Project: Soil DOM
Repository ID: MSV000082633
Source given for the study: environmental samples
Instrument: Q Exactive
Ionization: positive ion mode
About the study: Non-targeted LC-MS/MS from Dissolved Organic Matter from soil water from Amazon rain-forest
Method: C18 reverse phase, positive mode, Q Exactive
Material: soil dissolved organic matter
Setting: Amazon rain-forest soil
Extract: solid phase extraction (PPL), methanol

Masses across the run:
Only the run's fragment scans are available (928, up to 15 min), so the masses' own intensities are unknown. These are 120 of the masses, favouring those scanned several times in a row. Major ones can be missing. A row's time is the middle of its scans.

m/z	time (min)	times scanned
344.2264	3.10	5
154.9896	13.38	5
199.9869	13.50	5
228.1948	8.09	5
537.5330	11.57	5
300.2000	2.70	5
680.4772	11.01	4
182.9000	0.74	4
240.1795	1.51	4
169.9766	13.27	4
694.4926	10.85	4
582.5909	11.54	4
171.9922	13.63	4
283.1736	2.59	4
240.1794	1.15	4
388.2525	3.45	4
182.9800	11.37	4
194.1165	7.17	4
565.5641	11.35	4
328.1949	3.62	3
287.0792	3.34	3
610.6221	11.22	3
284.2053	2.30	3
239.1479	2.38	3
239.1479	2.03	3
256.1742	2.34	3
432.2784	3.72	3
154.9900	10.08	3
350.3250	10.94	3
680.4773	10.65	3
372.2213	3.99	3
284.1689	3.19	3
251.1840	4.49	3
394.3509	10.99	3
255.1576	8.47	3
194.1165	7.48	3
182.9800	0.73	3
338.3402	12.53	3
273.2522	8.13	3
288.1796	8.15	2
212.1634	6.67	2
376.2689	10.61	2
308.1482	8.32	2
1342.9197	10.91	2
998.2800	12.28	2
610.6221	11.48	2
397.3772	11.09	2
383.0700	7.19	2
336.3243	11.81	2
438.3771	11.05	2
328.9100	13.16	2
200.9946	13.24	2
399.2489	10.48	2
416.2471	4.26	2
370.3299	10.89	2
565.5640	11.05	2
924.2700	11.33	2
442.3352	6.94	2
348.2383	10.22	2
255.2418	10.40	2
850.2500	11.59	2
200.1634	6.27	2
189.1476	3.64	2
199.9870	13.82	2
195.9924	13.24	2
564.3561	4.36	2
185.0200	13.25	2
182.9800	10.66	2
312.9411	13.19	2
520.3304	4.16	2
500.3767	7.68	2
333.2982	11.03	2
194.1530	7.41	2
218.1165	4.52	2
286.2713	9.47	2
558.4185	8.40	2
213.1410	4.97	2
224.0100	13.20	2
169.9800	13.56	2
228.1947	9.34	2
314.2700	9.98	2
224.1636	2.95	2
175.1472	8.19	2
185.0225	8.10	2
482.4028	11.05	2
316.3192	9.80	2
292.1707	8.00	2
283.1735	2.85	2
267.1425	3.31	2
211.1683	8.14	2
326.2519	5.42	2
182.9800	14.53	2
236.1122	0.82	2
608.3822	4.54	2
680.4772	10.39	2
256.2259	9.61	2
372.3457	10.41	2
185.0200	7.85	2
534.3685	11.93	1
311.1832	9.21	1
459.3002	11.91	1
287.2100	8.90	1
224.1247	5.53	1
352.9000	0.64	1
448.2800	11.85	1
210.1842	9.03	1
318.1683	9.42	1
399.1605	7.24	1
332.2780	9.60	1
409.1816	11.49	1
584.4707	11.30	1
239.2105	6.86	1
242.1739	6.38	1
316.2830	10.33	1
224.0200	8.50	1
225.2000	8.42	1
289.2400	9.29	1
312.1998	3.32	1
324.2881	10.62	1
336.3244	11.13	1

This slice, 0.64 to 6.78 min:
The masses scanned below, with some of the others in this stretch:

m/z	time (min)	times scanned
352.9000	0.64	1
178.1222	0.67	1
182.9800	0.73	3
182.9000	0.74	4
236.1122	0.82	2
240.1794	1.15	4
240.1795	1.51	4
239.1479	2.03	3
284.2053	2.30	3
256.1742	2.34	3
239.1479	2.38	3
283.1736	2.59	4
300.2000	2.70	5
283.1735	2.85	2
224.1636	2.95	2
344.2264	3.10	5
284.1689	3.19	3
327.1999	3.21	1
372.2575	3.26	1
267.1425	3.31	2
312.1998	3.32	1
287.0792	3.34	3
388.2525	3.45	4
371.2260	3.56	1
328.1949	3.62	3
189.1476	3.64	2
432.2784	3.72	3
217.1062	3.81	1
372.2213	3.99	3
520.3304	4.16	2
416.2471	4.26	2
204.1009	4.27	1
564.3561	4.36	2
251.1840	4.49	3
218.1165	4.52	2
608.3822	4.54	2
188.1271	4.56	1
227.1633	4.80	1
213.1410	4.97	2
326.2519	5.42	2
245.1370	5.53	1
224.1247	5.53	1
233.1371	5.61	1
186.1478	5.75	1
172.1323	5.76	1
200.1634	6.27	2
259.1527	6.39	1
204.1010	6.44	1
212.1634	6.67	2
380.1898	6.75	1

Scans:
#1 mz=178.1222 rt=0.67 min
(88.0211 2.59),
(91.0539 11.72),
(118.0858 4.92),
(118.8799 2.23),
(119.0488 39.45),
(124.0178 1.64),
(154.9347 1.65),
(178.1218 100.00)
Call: Composition C11H16NO+; not identified further.
Candidates for C11H16NO [M]+, with the chance of each: [(E)-2-(4-hydroxyphenyl)ethenyl]-trimethylazanium, C[N+](C)(C)C=Cc1ccc(O)cc1 (12%); trimethyl(phenacyl)azanium, C[N+](C)(C)CC(=O)c1ccccc1 (10%); trimethyl-(4-methylbenzoyl)azanium, Cc1ccc(C(=O)[N+](C)(C)C)cc1 (6%); (2-formylphenyl)methyl-trimethylazanium, C[N+](C)(C)Cc1ccccc1C=O (5%); other (67%)
Assigned peaks: 91.0539 = C7H7+; 119.0488 = C8H7O+; 178.1218 = C11H16NO+ (precursor)

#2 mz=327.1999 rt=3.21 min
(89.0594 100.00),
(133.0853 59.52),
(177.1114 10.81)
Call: [M+H]+ of C14H30O8: heptaethylene glycol, OCCOCCOCCOCCOCCOCCOCCO. Class: Organooxygen compounds.
Candidates for C14H30O8 [M+H]+, with the chance of each: heptaethylene glycol, OCCOCCOCCOCCOCCOCCOCCO (98%); other (2%)
Assigned peaks: 89.0594 = C4H9O2+; 133.0853 = C6H13O3+; 177.1114 = C8H17O4+

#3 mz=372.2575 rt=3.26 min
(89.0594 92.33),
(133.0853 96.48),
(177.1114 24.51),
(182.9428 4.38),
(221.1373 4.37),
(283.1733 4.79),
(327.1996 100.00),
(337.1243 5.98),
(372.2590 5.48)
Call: Ion C16H38NO8+, likely [M+NH4]+ of C16H34O8; structure open. Class: Organooxygen compounds.
Candidates for C16H34O8 [M+NH4]+, with the chance of each: CCOCCOCCOCCOCCOCCOCCOCCO (20%); other (80%)
Assigned peaks: 89.0594 = C4H9O2+; 133.0853 = C6H13O3+; 177.1114 = C8H17O4+; 283.1733 = C12H27O7+; 327.1996 = C14H31O8+; 372.2590 = C16H38NO8+ (precursor)

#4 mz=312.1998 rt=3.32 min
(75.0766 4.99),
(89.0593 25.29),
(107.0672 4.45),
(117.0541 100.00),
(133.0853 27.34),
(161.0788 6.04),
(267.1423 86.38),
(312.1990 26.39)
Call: Ion C13H30NO7+, likely [M+NH4]+ of C13H26O7; structure open.
Candidates for C13H26O7 [M+NH4]+, with the chance of each: CCOCCOCCOCCOCCOCC(=O)OC (8%); CCOC(=O)CCOCCOCCOCCOCCO (7%); other (85%)
Assigned peaks: 89.0593 = C4H9O2+; 117.0541 = C5H9O3+; 133.0853 = C6H13O3+; 267.1423 = C11H23O7+; 312.1990 = C13H30NO7+ (precursor)

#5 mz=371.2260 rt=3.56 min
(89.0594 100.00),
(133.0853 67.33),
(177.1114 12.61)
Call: Composition C16H35O9+; not identified further. Class: Organooxygen compounds.
Assigned peaks: 89.0594 = C4H9O2+; 133.0853 = C6H13O3+; 177.1114 = C8H17O4+

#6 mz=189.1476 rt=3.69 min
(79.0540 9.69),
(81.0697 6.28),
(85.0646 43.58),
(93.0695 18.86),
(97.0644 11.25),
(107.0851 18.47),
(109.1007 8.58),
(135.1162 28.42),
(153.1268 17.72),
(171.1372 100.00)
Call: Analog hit: gamma-Decalactone | CCCCCCC1CCC(=O)O1 | [M+H]+ | delta +18.0106 | +H2O. Ion formula C10H21O3+. Treat the relationship as a lead only.
Assigned peaks: 79.0540 = C6H7+; 81.0697 = C6H9+; 85.0646 = C5H9O+; 93.0695 = C7H9+; 97.0644 = C6H9O+; 107.0851 = C8H11+; 109.1007 = C8H13+; 135.1162 = C10H15+; 153.1268 = C10H17O+; 171.1372 = C10H19O2+

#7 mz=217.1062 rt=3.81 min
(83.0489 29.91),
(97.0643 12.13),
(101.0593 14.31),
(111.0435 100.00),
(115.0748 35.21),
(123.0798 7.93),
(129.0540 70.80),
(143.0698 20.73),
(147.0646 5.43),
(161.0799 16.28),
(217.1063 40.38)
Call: Composition C10H17O5+; not identified further.
Assigned peaks: 83.0489 = C5H7O+; 97.0643 = C6H9O+; 101.0593 = C5H9O2+; 111.0435 = C6H7O2+; 115.0748 = C6H11O2+; 123.0798 = C8H11O+; 129.0540 = C6H9O3+; 143.0698 = C7H11O3+; 147.0646 = C6H11O4+; 161.0799 = C7H13O4+; 217.1063 = C10H17O5+ (precursor)

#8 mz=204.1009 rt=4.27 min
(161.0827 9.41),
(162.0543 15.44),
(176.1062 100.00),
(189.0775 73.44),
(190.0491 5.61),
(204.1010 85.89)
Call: Composition C12H14NO2+; not identified further.
Assigned peaks: 162.0543 = C9H8NO2+; 176.1062 = C11H14NO+; 189.0775 = C11H11NO2+•; 204.1010 = C12H14NO2+ (precursor)

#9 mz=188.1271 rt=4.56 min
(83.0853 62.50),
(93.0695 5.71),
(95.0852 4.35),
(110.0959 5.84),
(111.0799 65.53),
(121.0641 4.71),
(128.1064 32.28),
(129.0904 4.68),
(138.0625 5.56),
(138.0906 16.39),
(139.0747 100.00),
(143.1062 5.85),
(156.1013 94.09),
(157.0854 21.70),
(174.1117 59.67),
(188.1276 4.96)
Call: Ion C9H18NO3+, likely [M+H]+ of C9H17NO3; structure open. Class: Fatty Acyls.
Candidates for C9H17NO3 [M+H]+, with the chance of each: methyl 8-amino-8-oxooctanoate, COC(=O)CCCCCCC(N)=O (35%); 9-amino-9-oxononanoic acid, NC(=O)CCCCCCCC(=O)O (4%); other (61%)
Assigned peaks: 83.0853 = C6H11+; 93.0695 = C7H9+; 95.0852 = C7H11+; 110.0959 = C7H12N+; 111.0799 = C7H11O+; 121.0641 = C8H9O+; 128.1064 = C7H14NO+; 129.0904 = C7H13O2+; 138.0906 = C8H12NO+; 139.0747 = C8H11O2+; 143.1062 = C8H15O2+; 156.1013 = C8H14NO2+; 157.0854 = C8H13O3+; 174.1117 = C8H16NO3+; 188.1276 = C9H18NO3+ (precursor)

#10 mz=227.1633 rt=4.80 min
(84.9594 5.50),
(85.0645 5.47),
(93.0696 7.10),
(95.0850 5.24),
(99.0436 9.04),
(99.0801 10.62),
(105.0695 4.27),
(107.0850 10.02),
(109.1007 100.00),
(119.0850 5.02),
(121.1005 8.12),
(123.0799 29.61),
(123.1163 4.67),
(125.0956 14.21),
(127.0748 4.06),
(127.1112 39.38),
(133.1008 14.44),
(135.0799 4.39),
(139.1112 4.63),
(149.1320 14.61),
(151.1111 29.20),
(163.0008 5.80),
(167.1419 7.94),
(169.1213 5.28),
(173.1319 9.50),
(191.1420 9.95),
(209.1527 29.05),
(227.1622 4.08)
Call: Ion C13H23O3+, likely [M+H]+ of C13H22O3; structure open.
Candidates for C13H22O3 [M+H]+, with the chance of each: 6,6-dimethyl-2,5,10-undecanetrione, CC(=O)CCCC(C)(C)C(=O)CCC(C)=O (19%); other (81%)
Assigned peaks: 85.0645 = C5H9O+; 93.0696 = C7H9+; 95.0850 = C7H11+; 99.0436 = C5H7O2+; 99.0801 = C6H11O+; 105.0695 = C8H9+; 107.0850 = C8H11+; 109.1007 = C8H13+; 119.0850 = C9H11+; 121.1005 = C9H13+; 123.0799 = C8H11O+; 123.1163 = C9H15+; 125.0956 = C8H13O+; 127.0748 = C7H11O2+; 127.1112 = C8H15O+; 133.1008 = C10H13+; 139.1112 = C9H15O+; 149.1320 = C11H17+; 151.1111 = C10H15O+; 167.1419 = C11H19O+; 169.1213 = C10H17O2+; 173.1319 = C13H17+; 191.1420 = C13H19O+; 209.1527 = C13H21O2+; 227.1622 = C13H23O3+ (precursor)

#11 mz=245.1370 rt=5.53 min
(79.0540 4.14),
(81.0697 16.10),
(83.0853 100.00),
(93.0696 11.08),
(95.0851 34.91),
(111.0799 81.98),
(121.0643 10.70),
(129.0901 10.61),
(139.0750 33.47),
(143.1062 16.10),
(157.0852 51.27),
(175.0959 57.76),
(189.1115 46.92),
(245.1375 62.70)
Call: Ion C12H21O5+, likely [M+H]+ of C12H20O5; structure open.
Assigned peaks: 79.0540 = C6H7+; 81.0697 = C6H9+; 83.0853 = C6H11+; 93.0696 = C7H9+; 95.0851 = C7H11+; 111.0799 = C7H11O+; 121.0643 = C8H9O+; 129.0901 = C7H13O2+; 139.0750 = C8H11O2+; 143.1062 = C8H15O2+; 157.0852 = C8H13O3+; 175.0959 = C8H15O4+; 189.1115 = C9H17O4+; 245.1375 = C12H21O5+ (precursor)

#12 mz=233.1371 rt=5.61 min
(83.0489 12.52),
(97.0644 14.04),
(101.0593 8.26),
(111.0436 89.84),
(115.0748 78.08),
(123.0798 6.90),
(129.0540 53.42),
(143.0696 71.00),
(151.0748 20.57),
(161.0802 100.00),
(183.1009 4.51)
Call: Ion C11H21O5+, likely [M+H]+ of C11H20O5; structure open.
Candidates for C11H20O5 [M+H]+, with the chance of each: 6-O-(4-hydroxybutyl) 1-O-methyl hexanedioate, COC(=O)CCCCC(=O)OCCCCO (15%); 7-(4-hydroxybutoxy)-7-oxoheptanoic acid, O=C(O)CCCCCC(=O)OCCCCO (9%); 7-(3-hydroxybutoxy)-7-oxoheptanoic acid, CC(O)CCOC(=O)CCCCCC(=O)O (4%); other (72%)
Assigned peaks: 83.0489 = C5H7O+; 97.0644 = C6H9O+; 101.0593 = C5H9O2+; 111.0436 = C6H7O2+; 115.0748 = C6H11O2+; 123.0798 = C8H11O+; 129.0540 = C6H9O3+; 143.0696 = C7H11O3+; 151.0748 = C9H11O2+; 161.0802 = C7H13O4+; 183.1009 = C10H15O3+

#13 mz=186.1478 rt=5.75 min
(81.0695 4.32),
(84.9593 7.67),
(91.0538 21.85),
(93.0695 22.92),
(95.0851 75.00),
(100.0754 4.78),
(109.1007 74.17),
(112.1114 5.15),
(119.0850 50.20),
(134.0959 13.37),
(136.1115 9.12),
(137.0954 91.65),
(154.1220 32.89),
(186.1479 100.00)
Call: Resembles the [M+H]+ spectrum of gabapentin (NCC1(CC(=O)O)CCCCC1, m/z 172.1332); the precursor differs by +CH2. So [M+H]+ of C10H19NO2. The formula is firmer than the structure.
Assigned peaks: 81.0695 = C6H9+; 91.0538 = C7H7+; 93.0695 = C7H9+; 95.0851 = C7H11+; 109.1007 = C8H13+; 112.1114 = C7H14N+; 119.0850 = C9H11+; 136.1115 = C9H14N+; 137.0954 = C9H13O+; 154.1220 = C9H16NO+; 186.1479 = C10H20NO2+ (precursor)

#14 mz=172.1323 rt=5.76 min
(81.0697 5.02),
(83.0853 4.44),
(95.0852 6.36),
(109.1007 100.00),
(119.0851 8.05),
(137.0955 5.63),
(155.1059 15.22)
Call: Ion C9H18NO2+, likely [M+NH4]+ of C9H14O2; structure open.
Assigned peaks: 81.0697 = C6H9+; 83.0853 = C6H11+; 95.0852 = C7H11+; 109.1007 = C8H13+; 119.0851 = C9H11+; 137.0955 = C9H13O+; 155.1059 = C9H15O2+

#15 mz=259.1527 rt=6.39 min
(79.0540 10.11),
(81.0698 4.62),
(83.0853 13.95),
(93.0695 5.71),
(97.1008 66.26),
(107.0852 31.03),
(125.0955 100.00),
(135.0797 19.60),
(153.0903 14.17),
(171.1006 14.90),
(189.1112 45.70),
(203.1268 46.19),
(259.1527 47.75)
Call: Composition C13H23O5+; not identified further.
Assigned peaks: 79.0540 = C6H7+; 81.0698 = C6H9+; 83.0853 = C6H11+; 93.0695 = C7H9+; 97.1008 = C7H13+; 107.0852 = C8H11+; 125.0955 = C8H13O+; 135.0797 = C9H11O+; 153.0903 = C9H13O2+; 171.1006 = C9H15O3+; 189.1112 = C9H17O4+; 203.1268 = C10H19O4+; 259.1527 = C13H23O5+ (precursor)

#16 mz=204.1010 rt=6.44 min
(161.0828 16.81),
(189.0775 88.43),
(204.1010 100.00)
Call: Ion C12H14NO2+, likely [M+H]+ of C12H13NO2; structure open.
Candidates for C12H13NO2 [M+H]+, with the chance of each: 7-(Dimethylamino)-4-methylcoumarin, Cc1cc(=O)oc2cc(N(C)C)ccc12 (15%); 3,4-dimethyl-7-(methylamino)chromen-2-one, CNc1ccc2c(C)c(C)c(=O)oc2c1 (4%); other (81%)
Assigned peaks: 161.0828 = C10H11NO+•; 189.0775 = C11H11NO2+•; 204.1010 = C12H14NO2+ (precursor)

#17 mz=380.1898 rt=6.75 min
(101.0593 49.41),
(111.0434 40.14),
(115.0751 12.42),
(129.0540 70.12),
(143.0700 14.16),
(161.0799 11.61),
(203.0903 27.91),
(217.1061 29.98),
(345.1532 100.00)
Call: Ion C16H30NO9+, likely [M+NH4]+ of C16H26O9; structure open. Class: Glycerolipids.
Assigned peaks: 101.0593 = C5H9O2+; 111.0434 = C6H7O2+; 115.0751 = C6H11O2+; 129.0540 = C6H9O3+; 143.0700 = C7H11O3+; 161.0799 = C7H13O4+; 203.0903 = C9H15O5+; 217.1061 = C10H17O5+; 345.1532 = C16H25O8+

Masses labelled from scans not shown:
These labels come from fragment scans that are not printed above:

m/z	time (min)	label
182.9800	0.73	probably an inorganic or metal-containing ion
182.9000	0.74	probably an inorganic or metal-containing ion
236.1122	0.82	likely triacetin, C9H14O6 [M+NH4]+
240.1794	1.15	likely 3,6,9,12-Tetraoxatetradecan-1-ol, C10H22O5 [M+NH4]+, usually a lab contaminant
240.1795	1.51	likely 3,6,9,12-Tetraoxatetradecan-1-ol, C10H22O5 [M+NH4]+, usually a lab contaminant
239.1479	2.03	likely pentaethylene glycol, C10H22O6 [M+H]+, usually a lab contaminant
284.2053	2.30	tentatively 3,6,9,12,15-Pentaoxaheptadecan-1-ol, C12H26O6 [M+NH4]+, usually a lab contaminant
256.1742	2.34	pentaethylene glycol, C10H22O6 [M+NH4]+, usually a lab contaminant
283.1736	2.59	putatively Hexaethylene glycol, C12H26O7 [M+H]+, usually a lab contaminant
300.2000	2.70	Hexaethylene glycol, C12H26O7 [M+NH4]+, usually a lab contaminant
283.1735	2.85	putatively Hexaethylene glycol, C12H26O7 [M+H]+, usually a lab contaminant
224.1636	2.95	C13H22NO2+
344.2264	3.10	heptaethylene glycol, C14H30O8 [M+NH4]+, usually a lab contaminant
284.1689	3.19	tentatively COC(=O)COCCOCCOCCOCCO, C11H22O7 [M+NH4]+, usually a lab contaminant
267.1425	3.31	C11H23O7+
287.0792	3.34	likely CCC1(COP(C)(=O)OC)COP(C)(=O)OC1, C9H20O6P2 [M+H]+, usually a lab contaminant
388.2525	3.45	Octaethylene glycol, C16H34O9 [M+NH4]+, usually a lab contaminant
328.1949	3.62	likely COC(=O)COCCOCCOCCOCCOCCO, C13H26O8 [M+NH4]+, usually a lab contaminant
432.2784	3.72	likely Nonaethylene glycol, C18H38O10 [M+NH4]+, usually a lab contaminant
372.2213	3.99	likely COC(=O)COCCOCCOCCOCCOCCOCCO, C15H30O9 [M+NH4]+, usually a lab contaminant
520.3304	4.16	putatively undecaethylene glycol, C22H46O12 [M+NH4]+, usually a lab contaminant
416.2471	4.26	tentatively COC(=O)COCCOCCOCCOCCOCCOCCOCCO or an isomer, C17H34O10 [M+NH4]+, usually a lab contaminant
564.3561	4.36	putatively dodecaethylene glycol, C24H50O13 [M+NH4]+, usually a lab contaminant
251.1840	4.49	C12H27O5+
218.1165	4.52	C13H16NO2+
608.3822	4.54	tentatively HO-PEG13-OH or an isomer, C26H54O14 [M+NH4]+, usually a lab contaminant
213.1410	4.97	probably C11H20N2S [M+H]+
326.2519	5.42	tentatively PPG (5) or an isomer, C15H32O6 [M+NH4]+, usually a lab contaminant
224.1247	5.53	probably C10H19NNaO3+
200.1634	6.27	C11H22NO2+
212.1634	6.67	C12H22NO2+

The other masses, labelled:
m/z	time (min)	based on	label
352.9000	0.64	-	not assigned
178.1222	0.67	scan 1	C11H16NO+
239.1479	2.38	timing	probably [M+H]+ of the molecule that gives 256.1742 (pentaethylene glycol), usually a lab contaminant
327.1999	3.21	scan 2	heptaethylene glycol, C14H30O8 [M+H]+, usually a lab contaminant
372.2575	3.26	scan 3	probably C16H34O8 [M+NH4]+
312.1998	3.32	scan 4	probably C13H26O7 [M+NH4]+
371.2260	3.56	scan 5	C16H35O9+
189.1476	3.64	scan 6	C10H21O3+
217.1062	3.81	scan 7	C10H17O5+
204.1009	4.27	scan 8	C12H14NO2+
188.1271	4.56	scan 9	probably C9H17NO3 [M+H]+
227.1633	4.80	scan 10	probably C13H22O3 [M+H]+
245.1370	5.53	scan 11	probably C12H20O5 [M+H]+
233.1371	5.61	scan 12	probably C11H20O5 [M+H]+
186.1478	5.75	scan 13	probably C10H19NO2 [M+H]+
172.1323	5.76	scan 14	probably C9H14O2 [M+NH4]+
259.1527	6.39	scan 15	C13H23O5+
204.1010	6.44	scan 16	probably C12H13NO2 [M+H]+
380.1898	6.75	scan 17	probably C16H26O9 [M+NH4]+

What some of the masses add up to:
- At 2.34 min, 2 masses probably come from one molecule, pentaethylene glycol (C10H22O6), usually a lab contaminant: 256.1742 [M+NH4]+ and 239.1479 [M+H]+.